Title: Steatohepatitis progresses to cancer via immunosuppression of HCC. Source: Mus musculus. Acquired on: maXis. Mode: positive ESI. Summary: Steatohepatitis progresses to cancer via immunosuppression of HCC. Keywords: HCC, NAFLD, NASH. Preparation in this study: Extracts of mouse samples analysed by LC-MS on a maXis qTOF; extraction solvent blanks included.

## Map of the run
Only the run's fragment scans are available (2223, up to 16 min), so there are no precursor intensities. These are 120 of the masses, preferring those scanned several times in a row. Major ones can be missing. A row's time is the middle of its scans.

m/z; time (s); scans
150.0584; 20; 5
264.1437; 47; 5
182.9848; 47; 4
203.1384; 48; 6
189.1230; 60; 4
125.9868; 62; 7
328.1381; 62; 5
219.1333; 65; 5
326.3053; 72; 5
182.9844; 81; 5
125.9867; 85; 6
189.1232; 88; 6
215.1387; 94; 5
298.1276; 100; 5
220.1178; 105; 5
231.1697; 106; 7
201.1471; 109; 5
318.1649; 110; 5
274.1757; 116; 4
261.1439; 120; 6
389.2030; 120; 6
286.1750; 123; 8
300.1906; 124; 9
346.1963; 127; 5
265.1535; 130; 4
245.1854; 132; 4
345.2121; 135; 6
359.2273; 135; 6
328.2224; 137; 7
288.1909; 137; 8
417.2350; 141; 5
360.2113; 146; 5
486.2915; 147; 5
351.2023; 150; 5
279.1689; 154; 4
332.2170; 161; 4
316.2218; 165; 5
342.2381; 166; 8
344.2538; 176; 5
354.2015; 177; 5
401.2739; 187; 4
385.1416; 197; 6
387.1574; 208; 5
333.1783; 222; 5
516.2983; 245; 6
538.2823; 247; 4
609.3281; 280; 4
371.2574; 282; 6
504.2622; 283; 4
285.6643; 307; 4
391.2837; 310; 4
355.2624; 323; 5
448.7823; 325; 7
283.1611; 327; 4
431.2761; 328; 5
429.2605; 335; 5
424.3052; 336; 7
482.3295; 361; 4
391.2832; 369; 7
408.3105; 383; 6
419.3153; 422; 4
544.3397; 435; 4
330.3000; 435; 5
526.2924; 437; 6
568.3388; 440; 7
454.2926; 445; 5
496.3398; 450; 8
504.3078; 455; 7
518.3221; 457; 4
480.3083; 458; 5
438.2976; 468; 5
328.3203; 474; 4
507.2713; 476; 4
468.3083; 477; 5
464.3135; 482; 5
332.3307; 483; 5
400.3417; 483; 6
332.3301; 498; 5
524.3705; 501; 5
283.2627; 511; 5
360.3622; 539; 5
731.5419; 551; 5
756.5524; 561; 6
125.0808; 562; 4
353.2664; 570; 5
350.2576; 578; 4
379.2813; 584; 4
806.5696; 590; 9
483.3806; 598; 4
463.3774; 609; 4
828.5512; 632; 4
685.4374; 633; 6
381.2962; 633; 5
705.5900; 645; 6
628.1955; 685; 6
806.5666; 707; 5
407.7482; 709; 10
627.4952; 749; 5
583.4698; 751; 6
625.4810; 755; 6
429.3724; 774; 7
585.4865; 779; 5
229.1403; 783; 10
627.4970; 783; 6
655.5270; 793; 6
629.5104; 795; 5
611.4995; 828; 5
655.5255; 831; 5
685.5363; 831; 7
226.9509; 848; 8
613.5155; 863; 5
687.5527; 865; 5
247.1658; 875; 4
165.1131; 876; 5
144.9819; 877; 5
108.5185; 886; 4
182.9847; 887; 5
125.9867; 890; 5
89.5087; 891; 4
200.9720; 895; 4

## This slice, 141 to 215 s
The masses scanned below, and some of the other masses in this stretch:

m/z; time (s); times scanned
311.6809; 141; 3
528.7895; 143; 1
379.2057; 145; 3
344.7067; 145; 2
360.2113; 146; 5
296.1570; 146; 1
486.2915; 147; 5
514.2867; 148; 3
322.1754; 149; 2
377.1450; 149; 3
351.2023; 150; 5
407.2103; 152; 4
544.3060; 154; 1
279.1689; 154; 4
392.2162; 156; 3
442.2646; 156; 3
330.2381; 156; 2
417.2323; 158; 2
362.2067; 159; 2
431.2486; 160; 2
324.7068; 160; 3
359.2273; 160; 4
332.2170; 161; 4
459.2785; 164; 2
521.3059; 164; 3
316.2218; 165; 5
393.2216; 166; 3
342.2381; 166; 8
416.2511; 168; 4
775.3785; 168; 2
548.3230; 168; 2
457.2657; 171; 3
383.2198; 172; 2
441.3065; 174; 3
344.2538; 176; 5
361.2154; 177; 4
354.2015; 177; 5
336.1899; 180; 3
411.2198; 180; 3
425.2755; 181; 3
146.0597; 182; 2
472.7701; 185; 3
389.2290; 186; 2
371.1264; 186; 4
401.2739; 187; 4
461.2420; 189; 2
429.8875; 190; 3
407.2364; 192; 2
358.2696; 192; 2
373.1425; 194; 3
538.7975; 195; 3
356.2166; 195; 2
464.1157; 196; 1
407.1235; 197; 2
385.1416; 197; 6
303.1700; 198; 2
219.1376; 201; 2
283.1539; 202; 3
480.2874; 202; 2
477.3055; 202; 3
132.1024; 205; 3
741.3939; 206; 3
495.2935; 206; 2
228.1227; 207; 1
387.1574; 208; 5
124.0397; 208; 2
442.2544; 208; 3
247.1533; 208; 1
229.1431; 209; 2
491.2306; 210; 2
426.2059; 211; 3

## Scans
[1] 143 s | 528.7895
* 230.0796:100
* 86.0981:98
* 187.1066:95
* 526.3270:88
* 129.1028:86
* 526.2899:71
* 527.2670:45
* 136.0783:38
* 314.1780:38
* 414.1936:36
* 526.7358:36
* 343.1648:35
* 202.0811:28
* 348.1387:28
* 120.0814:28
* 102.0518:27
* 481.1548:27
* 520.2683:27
By mass alone: 129.1028 C6H13N2O+, 120.0814 C8H10N+. Possible markers: 120.0814 (phenylalanine immonium).

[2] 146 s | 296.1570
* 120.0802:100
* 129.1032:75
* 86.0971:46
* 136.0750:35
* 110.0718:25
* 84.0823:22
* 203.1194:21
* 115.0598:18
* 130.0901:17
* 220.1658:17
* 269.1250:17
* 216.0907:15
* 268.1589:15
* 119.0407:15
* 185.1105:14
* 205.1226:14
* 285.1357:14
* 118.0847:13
By mass alone: 86.0971 C5H12N+. Possible markers: 86.0971 (leucine or isoleucine immonium).

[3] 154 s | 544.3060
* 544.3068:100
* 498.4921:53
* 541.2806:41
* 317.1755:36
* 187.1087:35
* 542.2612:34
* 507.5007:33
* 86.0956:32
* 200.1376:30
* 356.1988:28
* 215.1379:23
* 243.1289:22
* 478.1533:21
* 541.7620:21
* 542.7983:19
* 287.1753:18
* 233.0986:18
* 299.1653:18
By mass alone: 86.0956 C5H12N+. Possible markers: 86.0956 (leucine or isoleucine immonium).

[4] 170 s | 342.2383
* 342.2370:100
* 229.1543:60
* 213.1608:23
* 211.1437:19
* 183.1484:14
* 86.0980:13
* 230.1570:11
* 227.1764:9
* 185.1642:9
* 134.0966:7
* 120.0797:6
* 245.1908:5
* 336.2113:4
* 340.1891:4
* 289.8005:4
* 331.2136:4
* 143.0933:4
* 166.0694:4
Tentatively diprotin A, CCC(C)C(N)C(=O)N1CCCC1C(=O)NC(C(=O)O)C(C)CC or a related isomer (C17H31N3O4, [M+H]+). Confidence 0.59. Likely class: Carboxylic acids and derivatives.
Assigned peaks: 134.0966 C9H12N+ | 183.1484 C10H19N2O+ | 185.1642 C10H21N2O+ | 211.1437 C11H19N2O2+ | 213.1608 C11H21N2O2+ | 227.1764 C12H23N2O2+ | 229.1543 C11H21N2O3+ | 342.2370 C17H32N3O4+ precursor
Chance of each structure for C17H31N3O4 [M+H]+: diprotin A, CCC(C)C(N)C(=O)N1CCCC1C(=O)NC(C(=O)O)C(C)CC: 15% | something else: 85%

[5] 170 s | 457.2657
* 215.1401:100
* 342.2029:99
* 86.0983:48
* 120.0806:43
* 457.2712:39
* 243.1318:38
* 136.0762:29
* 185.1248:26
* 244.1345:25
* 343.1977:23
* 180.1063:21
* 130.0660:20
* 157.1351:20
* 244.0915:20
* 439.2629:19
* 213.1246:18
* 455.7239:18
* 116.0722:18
Tentative composition C21H37N4O7+. Confidence 0.80.
Assigned peaks: 120.0806 C8H10N+ | 130.0660 C9H8N+ | 136.0762 C8H10NO+ | 213.1246 C10H17N2O3+ | 215.1401 C10H19N2O3+ | 243.1318 C6H19N4O6+ | 244.1345 C15H18NO2+ | 342.2029 C16H28N3O5+ | 343.1977 C15H27N4O5+ | 457.2712 C21H37N4O7+ precursor
Chance of each structure for C21H36N4O7 [M+H]+: CCC(C)C(NC(=O)CCC(N)C(=O)O)C(=O)NC(C(=O)N1CCCC1C(=O)O)C(C)C (in silico): 4% | CCC(C)C(NC(=O)C(N)CCC(=O)O)C(=O)NC(C(=O)N1CCCC1C(=O)O)C(C)C (in silico): 3% | CC(C)CC(N)C(=O)NC(CCC(=O)O)C(=O)NC(C(=O)N1CCCC1C(=O)O)C(C)C (in silico): 3% | something else: 90%

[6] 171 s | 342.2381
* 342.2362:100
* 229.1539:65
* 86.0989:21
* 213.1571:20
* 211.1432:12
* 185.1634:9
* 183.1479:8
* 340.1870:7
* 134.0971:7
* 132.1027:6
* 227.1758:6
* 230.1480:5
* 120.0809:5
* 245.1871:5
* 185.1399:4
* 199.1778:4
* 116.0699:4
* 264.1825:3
By mass alone: 134.0971 C9H12N+, 132.1027 C6H14NO2+, 120.0809 C8H10N+, 116.0699 C5H10NO2+.

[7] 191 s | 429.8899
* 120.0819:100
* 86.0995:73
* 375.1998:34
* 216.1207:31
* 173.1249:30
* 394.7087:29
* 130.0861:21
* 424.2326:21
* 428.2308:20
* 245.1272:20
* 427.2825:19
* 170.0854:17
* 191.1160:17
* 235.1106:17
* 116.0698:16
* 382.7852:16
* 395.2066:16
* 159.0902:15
By mass alone: 120.0819 C8H10N+, 116.0698 C5H10NO2+. Possible markers: 120.0819 (phenylalanine immonium).

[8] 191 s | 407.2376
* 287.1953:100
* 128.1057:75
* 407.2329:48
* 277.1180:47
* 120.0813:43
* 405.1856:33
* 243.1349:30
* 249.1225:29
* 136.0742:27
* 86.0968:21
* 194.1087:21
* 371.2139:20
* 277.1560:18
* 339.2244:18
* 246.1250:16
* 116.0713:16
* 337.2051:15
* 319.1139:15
By mass alone: 120.0813 C8H10N+, 116.0713 C5H10NO2+, 86.0968 C5H12N+. Possible markers: 120.0813 (phenylalanine immonium), 86.0968 (leucine or isoleucine immonium).

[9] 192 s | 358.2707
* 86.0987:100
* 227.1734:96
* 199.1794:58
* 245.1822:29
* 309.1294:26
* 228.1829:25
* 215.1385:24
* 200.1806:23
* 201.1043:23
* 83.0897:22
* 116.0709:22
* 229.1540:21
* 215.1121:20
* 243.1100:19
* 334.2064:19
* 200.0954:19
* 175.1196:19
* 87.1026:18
The ion is C18H36N3O4+. This scan alone may not settle the call. Much of the strong signal is not assigned to this ion.

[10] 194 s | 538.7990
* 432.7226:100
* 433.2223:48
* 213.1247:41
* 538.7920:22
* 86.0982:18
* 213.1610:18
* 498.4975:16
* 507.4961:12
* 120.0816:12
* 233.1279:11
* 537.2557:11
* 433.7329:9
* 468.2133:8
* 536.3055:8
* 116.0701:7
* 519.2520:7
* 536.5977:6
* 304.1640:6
By mass alone: 120.0816 C8H10N+, 116.0701 C5H10NO2+.

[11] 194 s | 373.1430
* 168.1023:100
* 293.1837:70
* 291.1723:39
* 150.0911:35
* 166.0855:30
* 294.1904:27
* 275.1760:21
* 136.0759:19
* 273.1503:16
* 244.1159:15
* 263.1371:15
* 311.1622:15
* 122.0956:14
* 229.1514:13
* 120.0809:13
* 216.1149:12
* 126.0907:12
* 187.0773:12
By mass alone: 120.0809 C8H10N+.

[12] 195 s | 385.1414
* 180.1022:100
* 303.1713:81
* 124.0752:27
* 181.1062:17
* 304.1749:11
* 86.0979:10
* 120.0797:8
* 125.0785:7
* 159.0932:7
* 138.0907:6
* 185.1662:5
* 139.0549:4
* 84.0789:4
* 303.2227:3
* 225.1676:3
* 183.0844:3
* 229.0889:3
Tentative composition C17H25N2O6S+. This scan alone may not settle the call. Confidence 0.68.
Assigned peaks: 124.0752 C7H10NO+ | 138.0907 C8H12NO+ | 139.0549 C11H7+ | 180.1022 C10H14NO2+ | 185.1662 C10H21N2O+ | 303.1713 C17H23N2O3+ loss of H2O3S

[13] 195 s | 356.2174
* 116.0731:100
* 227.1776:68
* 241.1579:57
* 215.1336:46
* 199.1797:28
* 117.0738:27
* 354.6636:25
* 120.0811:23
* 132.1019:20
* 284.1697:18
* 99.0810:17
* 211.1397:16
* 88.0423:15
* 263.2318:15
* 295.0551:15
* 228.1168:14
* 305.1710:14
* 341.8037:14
Tentative composition C17H30N3O5+. This scan alone may not settle the call. Much of the strong signal is not assigned to this ion.

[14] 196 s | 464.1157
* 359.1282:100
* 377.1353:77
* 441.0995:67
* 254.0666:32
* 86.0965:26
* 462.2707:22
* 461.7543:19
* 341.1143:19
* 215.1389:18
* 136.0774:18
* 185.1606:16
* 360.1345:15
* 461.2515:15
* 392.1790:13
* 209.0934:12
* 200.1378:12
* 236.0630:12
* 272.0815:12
By mass alone: 86.0965 C5H12N+. Possible markers: 86.0965 (leucine or isoleucine immonium).

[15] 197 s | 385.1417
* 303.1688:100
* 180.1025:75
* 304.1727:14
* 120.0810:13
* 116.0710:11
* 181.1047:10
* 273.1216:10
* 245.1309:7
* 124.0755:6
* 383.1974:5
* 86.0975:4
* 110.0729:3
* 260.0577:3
Tentative composition C17H25N2O6S+. This scan alone may not settle the call.

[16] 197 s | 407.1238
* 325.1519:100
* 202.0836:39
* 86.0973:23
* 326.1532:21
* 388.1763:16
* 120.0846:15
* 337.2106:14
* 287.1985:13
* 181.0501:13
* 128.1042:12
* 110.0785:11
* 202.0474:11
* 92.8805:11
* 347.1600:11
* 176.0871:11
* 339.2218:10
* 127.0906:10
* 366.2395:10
Tentative composition C17H24N2NaO6S+. Another ion of the same compound would help confirm this. Confidence 0.52.
Assigned peaks: 86.0973 C5H12N+ | 120.0846 C5H14NS+ | 181.0501 C9H9O4+ | 202.0474 C9H9NNaO3+ | 202.0836 C10H13NNaO2+ | 325.1519 C17H22N2NaO3+ loss of H2O3S | 347.1600 C16H24N2NaO5+ loss of COS

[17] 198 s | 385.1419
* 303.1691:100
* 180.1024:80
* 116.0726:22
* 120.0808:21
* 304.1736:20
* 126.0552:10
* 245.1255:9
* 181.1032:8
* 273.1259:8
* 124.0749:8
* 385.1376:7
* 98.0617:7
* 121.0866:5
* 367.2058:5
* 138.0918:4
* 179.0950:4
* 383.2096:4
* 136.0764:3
Tentative composition C17H25N2O6S+. This scan alone may not settle the call. Confidence 0.74.
Assigned peaks: 120.0808 C8H10N+ | 126.0552 C6H8NO2+ | 138.0918 C8H12NO+ | 180.1024 C10H14NO2+ | 273.1259 C12H21N2O3S+ | 303.1691 C17H23N2O3+ loss of H2O3S

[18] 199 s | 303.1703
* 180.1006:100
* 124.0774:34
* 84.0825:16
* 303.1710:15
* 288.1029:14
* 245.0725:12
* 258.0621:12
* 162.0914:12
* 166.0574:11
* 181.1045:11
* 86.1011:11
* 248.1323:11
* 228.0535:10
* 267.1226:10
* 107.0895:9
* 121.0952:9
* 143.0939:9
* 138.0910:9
Tentative composition C17H23N2O3+.

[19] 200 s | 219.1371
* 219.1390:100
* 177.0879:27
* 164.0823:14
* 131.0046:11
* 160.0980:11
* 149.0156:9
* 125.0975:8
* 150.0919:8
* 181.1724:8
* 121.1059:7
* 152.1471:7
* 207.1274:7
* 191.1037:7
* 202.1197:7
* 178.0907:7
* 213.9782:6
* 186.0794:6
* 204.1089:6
The ion is C14H19O2+. This scan alone may not settle the call.

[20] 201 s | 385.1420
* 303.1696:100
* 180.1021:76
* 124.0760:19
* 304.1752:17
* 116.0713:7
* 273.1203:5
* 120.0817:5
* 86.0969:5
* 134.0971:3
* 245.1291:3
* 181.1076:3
Tentative composition C17H25N2O6S+. This scan alone may not settle the call. Confidence 0.75.
Assigned peaks: 86.0969 C5H12N+ | 116.0713 C5H10NO2+ | 120.0817 C8H10N+ | 124.0760 C7H10NO+ | 180.1021 C10H14NO2+ | 303.1696 C17H23N2O3+ loss of H2O3S

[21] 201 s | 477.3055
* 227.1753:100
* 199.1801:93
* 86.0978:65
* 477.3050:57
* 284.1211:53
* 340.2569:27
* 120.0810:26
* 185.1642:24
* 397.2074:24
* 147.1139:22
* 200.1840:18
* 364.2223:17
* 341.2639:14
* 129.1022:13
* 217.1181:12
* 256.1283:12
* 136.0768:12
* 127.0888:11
Likely formula C23H42N4O5 ([M+Na]+, ion C23H42N4NaO5+). Another ion of the same compound would help confirm this. Confidence 0.79.
Assigned peaks: 120.0810 C8H10N+ | 129.1022 C6H13N2O+ | 136.0768 C8H10NO+ | 185.1642 C10H21N2O+ | 199.1801 C11H23N2O+ | 217.1181 C9H17N2O4+ | 227.1753 C12H23N2O2+ | 284.1211 C10H19N3NaO5+ | 340.2569 C16H35N3NaO3+ | 477.3050 C23H42N4NaO5+ precursor

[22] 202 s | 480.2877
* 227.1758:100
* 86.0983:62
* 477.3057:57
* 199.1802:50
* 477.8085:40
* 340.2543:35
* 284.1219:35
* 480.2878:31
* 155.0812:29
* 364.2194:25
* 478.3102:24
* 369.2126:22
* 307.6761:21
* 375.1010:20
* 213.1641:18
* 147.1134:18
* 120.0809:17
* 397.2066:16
By mass alone: 120.0809 C8H10N+. Possible markers: 120.0809 (phenylalanine immonium).

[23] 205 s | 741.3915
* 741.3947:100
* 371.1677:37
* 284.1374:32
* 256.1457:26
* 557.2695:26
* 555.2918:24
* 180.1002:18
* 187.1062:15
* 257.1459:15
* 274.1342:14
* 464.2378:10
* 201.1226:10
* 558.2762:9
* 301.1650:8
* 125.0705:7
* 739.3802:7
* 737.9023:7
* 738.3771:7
Likely formula C36H52N8O9 ([M+H]+, ion C36H53N8O9+). Confidence 0.87. Likely class: Polypeptides. This scan alone may not settle the call.
Assigned peaks: 125.0705 C6H9N2O+ | 256.1457 C15H18N3O+ | 274.1342 C18H16N3+ | 371.1677 C14H23N6O6+ | 741.3947 C36H53N8O9+ precursor

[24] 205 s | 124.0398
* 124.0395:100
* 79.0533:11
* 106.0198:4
Tentative composition C6H6NO2+. This scan alone may not settle the call.

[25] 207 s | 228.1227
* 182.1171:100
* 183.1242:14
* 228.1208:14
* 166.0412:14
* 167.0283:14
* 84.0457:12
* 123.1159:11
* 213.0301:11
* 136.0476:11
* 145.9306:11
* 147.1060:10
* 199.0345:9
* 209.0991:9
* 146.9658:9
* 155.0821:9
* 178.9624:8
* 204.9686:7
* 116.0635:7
Tentative composition C11H18NO4+.

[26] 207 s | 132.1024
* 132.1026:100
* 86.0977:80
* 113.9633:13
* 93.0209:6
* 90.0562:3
The ion is C6H14NO2+. This scan alone may not settle the call.

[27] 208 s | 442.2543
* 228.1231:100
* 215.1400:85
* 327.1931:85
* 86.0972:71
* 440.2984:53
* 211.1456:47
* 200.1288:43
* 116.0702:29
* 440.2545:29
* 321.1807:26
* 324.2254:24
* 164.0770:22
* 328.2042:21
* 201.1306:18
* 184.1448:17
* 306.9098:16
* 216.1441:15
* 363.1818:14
Tentative composition C21H36N3O7+. Confidence 0.57.
Assigned peaks: 86.0972 C5H12N+ | 116.0702 C5H10NO2+ | 184.1448 C9H18N3O+ | 200.1288 C10H18NO3+ | 211.1456 C11H19N2O2+ | 215.1400 C10H19N2O3+ | 228.1231 C11H18NO4+ | 321.1807 C17H25N2O4+ | 327.1931 C16H27N2O5+ | 328.2042 C19H26N3O2+ | 363.1818 C20H27O6+
Chance of each structure for C21H35N3O7 [M+H]+: COC(=O)CCC(=O)NC(CC(C)C)C(=O)NC(C(=O)N1CCCC1C(=O)O)C(C)C: 21% | something else: 79%

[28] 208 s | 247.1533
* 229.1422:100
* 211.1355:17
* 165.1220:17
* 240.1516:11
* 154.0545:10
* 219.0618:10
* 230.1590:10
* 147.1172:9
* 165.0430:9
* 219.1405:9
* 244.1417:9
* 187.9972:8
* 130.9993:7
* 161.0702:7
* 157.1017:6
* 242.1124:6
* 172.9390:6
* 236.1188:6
Tentative composition C12H23O5+. This scan alone may not settle the call.

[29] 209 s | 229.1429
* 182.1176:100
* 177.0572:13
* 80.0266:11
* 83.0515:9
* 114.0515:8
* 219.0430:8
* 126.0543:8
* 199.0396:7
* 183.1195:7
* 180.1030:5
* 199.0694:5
Tentative composition C12H21O4+. This scan alone may not settle the call. Much of the strong signal is not assigned to this ion.

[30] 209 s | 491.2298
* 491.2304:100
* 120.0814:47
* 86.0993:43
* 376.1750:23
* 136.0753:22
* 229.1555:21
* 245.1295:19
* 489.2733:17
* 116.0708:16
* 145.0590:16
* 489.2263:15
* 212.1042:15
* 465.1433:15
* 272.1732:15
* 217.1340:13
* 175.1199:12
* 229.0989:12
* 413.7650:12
Tentative composition C24H35N4O5S+. This scan alone may not settle the call. Confidence 0.79.
Assigned peaks: 116.0708 C5H10NO2+ | 120.0814 C8H10N+ | 136.0753 C8H10NO+ | 175.1199 C6H15N4O2+ | 212.1042 C9H14N3O3+ | 217.1340 C13H17N2O+ | 229.0989 C13H13N2O2+ | 229.1555 C11H21N2O3+ | 245.1295 C14H17N2O2+ | 376.1750 C18H24N4O5+• | 491.2304 C24H35N4O5S+ precursor
Chance of each structure for C24H34N4O5S [M+H]+: CSCCC(N)C(=O)N1CCCC1C(=O)NC(Cc1ccccc1)C(=O)N1CCCC1C(=O)O (in silico): 8% | CSCCC(NC(=O)C1CCCN1)C(=O)NC(Cc1ccccc1)C(=O)N1CCCC1C(=O)O (in silico): 3% | something else: 89%

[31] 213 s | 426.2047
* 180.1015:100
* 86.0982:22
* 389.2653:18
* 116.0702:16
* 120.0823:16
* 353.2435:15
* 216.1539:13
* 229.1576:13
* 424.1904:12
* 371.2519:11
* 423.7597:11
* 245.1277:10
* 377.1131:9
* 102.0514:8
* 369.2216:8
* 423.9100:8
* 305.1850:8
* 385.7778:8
By mass alone: 116.0702 C5H10NO2+.

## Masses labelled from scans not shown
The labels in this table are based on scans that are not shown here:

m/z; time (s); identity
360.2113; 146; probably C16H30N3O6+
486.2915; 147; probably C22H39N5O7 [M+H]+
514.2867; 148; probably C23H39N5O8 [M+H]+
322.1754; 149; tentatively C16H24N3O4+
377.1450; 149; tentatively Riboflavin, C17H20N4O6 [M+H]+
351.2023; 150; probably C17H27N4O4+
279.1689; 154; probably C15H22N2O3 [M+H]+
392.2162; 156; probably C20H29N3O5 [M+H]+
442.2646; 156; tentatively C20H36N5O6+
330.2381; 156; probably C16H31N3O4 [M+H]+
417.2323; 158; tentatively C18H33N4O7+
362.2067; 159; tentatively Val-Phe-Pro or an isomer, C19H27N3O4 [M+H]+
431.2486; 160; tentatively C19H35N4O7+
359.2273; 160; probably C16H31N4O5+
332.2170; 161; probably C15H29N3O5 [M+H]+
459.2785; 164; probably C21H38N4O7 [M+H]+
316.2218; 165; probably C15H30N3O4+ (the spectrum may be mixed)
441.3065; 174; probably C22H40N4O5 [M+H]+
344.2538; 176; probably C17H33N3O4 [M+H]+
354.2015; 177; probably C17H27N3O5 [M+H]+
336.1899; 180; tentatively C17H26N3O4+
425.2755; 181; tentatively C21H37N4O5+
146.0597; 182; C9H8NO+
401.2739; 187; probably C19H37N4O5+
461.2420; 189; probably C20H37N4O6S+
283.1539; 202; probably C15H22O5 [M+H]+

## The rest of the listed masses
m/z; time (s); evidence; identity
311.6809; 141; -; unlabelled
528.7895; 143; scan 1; unlabelled
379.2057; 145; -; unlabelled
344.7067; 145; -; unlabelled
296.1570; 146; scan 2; unlabelled
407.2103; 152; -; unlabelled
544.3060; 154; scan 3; unlabelled
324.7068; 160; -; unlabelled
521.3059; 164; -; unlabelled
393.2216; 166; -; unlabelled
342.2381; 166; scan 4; tentatively diprotin A or an isomer, C17H31N3O4 [M+H]+
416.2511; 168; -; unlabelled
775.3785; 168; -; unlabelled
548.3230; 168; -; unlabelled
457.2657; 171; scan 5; tentatively C21H37N4O7+
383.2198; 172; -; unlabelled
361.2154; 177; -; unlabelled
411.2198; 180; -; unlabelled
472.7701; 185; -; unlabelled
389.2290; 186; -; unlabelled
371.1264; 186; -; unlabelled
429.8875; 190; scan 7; unlabelled
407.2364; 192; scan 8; unlabelled
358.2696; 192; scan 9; probably C18H36N3O4+ (the spectrum may be mixed)
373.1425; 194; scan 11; unlabelled
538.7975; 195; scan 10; unlabelled
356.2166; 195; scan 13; tentatively C17H30N3O5+ (the spectrum may be mixed)
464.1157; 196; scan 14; unlabelled
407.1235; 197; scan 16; tentatively C17H24N2NaO6S+
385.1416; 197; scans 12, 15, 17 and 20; tentatively C17H25N2O6S+
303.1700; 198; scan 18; tentatively C17H23N2O3+
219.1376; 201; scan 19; probably C14H19O2+
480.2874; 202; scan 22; unlabelled
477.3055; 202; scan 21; probably C23H42N4O5 [M+Na]+
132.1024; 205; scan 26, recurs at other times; probably C6H14NO2+ (perhaps background, or a peak's tail)
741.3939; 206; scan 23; probably C36H52N8O9 [M+H]+
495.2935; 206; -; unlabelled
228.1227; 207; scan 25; tentatively C11H18NO4+
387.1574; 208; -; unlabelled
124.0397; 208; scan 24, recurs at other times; tentatively C6H6NO2+ (perhaps background, or a peak's tail)
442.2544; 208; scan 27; tentatively C21H36N3O7+
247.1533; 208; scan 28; tentatively C12H23O5+
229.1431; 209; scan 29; tentatively C12H21O4+ (the spectrum may be mixed)
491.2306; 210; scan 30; tentatively C24H35N4O5S+
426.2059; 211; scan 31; unlabelled